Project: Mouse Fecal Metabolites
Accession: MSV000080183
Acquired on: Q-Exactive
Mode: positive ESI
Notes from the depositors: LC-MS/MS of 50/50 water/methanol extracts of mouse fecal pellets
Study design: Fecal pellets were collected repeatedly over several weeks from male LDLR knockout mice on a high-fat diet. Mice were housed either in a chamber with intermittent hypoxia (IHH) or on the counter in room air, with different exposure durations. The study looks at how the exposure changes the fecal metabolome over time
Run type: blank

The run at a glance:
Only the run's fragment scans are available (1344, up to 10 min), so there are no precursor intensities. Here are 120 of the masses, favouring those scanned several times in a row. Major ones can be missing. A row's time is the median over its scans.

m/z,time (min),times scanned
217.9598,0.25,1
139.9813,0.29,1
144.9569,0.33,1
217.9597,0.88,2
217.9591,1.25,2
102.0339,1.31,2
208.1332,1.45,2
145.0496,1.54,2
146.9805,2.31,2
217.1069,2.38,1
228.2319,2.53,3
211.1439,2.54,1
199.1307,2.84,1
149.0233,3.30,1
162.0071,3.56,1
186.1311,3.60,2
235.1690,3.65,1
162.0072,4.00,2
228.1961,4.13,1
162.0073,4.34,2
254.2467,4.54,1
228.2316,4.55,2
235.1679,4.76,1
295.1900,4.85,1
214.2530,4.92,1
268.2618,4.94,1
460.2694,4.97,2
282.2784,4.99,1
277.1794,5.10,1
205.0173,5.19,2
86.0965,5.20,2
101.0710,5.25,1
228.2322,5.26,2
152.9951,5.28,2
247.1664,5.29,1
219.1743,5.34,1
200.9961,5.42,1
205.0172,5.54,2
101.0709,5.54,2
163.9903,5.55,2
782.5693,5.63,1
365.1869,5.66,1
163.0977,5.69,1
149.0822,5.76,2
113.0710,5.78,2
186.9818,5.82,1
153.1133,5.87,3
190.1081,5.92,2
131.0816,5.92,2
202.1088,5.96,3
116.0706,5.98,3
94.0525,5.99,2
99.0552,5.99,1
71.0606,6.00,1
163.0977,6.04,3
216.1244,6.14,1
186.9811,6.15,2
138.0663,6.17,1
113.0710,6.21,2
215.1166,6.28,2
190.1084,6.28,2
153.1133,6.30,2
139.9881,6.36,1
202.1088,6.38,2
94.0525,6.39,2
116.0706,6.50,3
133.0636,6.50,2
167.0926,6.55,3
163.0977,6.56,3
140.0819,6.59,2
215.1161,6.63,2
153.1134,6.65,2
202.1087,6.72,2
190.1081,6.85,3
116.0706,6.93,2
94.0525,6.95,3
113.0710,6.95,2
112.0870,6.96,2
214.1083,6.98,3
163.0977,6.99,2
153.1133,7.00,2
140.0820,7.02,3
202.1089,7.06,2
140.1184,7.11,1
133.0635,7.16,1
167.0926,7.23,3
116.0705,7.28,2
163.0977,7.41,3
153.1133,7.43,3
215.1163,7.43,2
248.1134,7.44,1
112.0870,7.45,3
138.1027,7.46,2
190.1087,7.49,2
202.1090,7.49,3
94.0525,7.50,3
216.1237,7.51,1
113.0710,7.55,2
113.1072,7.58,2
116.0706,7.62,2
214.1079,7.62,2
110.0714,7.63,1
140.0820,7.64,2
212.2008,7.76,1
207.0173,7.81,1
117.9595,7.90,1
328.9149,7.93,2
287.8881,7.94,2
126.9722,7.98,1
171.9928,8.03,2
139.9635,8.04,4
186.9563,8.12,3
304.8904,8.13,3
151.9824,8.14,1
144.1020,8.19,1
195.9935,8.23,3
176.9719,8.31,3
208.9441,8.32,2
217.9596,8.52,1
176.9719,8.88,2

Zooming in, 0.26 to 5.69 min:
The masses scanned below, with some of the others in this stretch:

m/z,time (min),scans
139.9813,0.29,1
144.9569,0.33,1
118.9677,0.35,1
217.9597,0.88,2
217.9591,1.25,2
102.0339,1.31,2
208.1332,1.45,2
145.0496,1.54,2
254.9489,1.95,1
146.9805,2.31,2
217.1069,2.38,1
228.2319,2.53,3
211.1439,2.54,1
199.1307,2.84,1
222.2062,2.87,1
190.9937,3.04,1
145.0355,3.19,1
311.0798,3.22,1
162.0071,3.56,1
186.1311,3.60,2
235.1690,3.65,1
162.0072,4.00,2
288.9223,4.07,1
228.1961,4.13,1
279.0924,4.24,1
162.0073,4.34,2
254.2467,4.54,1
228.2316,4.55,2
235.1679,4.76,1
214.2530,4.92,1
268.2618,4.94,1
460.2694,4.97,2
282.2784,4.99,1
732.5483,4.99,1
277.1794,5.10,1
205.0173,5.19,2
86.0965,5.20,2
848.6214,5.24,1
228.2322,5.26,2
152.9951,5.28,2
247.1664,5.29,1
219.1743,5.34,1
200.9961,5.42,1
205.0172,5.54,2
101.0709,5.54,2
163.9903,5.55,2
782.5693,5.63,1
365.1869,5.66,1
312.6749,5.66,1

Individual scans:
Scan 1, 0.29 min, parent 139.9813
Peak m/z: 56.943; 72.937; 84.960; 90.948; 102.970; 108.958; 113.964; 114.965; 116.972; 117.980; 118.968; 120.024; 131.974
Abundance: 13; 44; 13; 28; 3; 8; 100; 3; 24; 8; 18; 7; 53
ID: Likely inorganic or metal-containing ion.

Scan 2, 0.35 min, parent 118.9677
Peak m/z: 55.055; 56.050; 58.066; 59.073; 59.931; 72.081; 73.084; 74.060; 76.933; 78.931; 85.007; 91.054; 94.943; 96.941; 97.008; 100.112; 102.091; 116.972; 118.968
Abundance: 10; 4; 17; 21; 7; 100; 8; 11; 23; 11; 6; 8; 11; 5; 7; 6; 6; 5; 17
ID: No confident match or formula.

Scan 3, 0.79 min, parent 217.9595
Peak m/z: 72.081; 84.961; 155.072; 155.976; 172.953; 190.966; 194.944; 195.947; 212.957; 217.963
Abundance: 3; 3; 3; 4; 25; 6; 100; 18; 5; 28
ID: Likely inorganic or metal-containing ion.

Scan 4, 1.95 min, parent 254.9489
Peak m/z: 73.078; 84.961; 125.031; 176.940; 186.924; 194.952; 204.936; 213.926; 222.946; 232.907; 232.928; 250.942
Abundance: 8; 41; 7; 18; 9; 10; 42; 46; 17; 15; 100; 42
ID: Likely inorganic or metal-containing ion.

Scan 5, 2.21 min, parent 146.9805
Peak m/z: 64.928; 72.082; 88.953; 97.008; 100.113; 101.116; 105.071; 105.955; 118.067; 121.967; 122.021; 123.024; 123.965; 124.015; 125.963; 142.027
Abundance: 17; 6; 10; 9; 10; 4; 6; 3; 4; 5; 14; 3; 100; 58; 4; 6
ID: No annotation.

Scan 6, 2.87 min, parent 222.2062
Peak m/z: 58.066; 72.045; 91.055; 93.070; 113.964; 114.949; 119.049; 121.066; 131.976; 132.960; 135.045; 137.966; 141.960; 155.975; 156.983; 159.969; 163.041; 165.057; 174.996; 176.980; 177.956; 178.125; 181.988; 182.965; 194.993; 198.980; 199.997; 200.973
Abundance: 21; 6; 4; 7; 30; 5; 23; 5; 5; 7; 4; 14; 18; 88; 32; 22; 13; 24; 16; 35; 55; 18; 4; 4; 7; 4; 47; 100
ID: Unassigned.

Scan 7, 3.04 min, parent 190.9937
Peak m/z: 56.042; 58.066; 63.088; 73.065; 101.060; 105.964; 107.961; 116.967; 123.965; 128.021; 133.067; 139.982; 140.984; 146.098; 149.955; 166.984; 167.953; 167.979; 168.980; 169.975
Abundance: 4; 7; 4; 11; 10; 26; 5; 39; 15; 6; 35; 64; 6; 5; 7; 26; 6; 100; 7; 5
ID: Likely inorganic or metal-containing ion.

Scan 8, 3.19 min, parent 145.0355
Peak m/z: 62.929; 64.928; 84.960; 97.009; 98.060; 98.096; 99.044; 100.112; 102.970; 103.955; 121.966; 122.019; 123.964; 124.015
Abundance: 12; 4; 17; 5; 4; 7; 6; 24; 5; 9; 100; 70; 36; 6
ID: Unknown.

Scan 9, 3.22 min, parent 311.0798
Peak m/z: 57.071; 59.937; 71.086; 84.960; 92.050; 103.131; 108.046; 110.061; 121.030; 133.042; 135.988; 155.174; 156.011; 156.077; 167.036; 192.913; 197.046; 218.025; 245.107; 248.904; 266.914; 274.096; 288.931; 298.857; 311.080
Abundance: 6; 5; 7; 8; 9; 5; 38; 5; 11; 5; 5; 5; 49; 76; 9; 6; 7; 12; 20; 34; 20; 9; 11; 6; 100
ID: Assigned ions: 156.077 C6H10N3O2+, 156.011 C6H6NO2S+. Tentatively Sulfadimethoxine, COc1cc(NS(=O)(=O)c2ccc(N)cc2)nc(OC)n1 (C12H14N4O4S, [M+H]+). Likely class: Benzene and substituted derivatives.
Structure candidates for C12H14N4O4S [M+H]+, most likely first:
Sulfadimethoxine, COc1cc(NS(=O)(=O)c2ccc(N)cc2)nc(OC)n1 55%
sulphamoprine, COc1cc(OC)nc(NS(=O)(=O)c2ccc(N)cc2)n1 26%
Sulfadoxine, COc1ncnc(NS(=O)(=O)c2ccc(N)cc2)c1OC 9%
none of these 10%

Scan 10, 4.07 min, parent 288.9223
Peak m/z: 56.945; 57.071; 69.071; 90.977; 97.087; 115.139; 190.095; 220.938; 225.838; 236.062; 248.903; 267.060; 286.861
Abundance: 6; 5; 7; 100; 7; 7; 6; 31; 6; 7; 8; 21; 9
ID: Likely inorganic or metal-containing ion.

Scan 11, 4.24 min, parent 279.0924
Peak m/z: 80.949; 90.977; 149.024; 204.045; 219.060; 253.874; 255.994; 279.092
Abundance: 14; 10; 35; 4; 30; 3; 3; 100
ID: Tentative composition C18H16OP+.

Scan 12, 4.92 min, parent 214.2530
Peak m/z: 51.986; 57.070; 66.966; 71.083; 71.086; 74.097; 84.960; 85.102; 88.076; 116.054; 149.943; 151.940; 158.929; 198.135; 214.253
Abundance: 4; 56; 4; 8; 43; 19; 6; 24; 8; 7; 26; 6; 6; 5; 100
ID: Fragments: 71.086 C5H11+, 57.070 C4H9+. C14H32N+; most likely C14H31N as [M+H]+. No structure assigned. Likely class: Organonitrogen compounds.

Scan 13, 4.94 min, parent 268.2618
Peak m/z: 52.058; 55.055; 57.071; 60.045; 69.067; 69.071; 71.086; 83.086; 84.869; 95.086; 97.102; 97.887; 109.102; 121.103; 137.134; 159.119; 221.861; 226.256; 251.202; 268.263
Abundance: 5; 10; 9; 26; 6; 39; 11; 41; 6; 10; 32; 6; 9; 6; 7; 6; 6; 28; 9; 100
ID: Composition C17H34NO+; not identified further. This scan alone may not settle the call.
Structure candidates for C17H33NO [M+H]+, most likely first:
N-[(E)-pentadec-2-enyl]acetamide, CCCCCCCCCCCCC=CCNC(C)=O 10%
none of these 90%

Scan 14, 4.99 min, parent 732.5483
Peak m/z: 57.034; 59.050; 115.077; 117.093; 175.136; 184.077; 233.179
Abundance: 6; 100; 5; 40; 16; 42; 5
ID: Small ions: 117.093 C6H13O2+, 59.050 C3H7O+, 57.034 C3H5O+.

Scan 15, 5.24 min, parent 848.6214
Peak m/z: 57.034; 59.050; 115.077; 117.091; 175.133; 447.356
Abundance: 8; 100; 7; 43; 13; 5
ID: Fragment formulas: 175.133 C9H19O3+, 117.091 C6H13O2+, 59.050 C3H7O+. Likely CC(O)COC(C)COC(C)COC(C)COC(C)COC(C)COC(C)COC(C)COC(C)COC(C)COC(C)COC(C)COC(C)COC(C)CO (C42H86O15, [M+NH4]+). Likely class: Organooxygen compounds.
Structure candidates for C42H86O15 [M+NH4]+, most likely first:
CC(O)COC(C)COC(C)COC(C)COC(C)COC(C)COC(C)COC(C)COC(C)COC(C)COC(C)COC(C)COC(C)COC(C)CO 80%
none of these 20%

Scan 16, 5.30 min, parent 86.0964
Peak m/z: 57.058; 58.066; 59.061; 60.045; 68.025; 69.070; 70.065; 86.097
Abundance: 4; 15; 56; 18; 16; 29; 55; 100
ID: Mass differences fit NH3 to 69.070, C2H4 to 58.066. Fragments: 70.065 C4H8N+, 69.070 C5H9+, 58.066 C3H8N+. C5H12N+; most likely C5H11N as [M+H]+. No structure assigned.
Structure candidates for C5H11N [M+H]+, most likely first:
Cyclopentylamine, NC1CCCC1 38%
Piperidine, C1CCNCC1 11%
none of these 51%

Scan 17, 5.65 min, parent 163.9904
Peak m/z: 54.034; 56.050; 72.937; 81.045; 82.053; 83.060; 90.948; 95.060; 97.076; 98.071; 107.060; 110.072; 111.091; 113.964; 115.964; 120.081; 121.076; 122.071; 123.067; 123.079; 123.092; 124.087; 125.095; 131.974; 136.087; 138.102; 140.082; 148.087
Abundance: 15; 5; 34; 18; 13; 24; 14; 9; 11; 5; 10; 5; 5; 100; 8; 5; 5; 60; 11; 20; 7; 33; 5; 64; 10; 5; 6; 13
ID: Likely iron adduct ion: FeC5H6N3+. This scan alone may not settle the call.

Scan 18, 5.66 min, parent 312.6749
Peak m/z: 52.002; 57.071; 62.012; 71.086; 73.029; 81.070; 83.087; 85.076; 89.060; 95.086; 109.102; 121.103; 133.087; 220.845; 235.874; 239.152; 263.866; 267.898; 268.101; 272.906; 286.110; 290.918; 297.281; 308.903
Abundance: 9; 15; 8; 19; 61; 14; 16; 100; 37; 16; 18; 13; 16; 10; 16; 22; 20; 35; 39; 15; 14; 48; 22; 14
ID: Small ions: 109.102 C8H13+, 89.060 C4H9O2+, 85.076 C4H9N2+, 73.029 C3H5O2+, 71.086 C5H11+.

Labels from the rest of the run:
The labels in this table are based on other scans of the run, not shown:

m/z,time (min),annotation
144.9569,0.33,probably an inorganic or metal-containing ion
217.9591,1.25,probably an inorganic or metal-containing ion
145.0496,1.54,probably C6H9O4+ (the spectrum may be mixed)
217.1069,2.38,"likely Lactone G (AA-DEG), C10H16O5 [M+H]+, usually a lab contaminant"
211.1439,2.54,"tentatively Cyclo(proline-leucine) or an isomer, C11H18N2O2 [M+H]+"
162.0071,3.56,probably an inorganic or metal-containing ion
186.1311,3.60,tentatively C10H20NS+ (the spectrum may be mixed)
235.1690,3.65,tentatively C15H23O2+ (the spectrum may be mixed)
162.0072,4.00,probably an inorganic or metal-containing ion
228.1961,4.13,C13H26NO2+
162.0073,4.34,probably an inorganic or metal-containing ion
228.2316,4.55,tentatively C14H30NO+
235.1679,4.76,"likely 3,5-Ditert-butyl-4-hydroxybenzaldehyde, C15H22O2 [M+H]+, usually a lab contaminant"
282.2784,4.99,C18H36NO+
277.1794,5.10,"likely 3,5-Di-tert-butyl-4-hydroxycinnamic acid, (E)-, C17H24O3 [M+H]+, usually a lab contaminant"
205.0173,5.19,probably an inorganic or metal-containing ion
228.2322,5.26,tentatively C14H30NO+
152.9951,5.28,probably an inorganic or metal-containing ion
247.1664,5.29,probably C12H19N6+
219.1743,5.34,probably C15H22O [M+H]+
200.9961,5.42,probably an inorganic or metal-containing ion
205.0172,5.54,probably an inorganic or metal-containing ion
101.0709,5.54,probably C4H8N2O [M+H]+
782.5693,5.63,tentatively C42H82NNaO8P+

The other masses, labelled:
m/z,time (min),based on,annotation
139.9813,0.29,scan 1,probably an inorganic or metal-containing ion
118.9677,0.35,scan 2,unassigned
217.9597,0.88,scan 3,probably an inorganic or metal-containing ion
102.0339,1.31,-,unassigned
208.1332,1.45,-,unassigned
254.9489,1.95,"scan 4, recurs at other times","probably an inorganic or metal-containing ion (perhaps background, or a peak's tail)"
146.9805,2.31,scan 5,unassigned
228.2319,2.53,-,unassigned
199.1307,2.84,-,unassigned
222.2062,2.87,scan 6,unassigned
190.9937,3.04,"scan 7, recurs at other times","probably an inorganic or metal-containing ion (perhaps background, or a peak's tail)"
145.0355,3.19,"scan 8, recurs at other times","unassigned (perhaps background, or a peak's tail)"
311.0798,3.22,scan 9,"tentatively Sulfadimethoxine, C12H14N4O4S [M+H]+, often an added standard"
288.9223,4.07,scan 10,probably an inorganic or metal-containing ion
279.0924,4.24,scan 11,tentatively C18H16OP+
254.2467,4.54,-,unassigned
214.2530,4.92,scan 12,probably C14H31N [M+H]+
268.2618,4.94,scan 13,probably C17H34NO+
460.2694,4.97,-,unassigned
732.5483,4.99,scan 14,unassigned
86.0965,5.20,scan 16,probably C5H11N [M+H]+
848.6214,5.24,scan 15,"likely CC(O)COC(C)COC(C)COC(C)COC(C)COC(C)COC(C)COC(C)COC(C)COC(C)COC(C)COC(C)COC(C)COC(C)CO, C42H86O15 [M+NH4]+, usually a lab contaminant"
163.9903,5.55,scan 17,probably an iron adduct ion
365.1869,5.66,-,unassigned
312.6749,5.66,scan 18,unassigned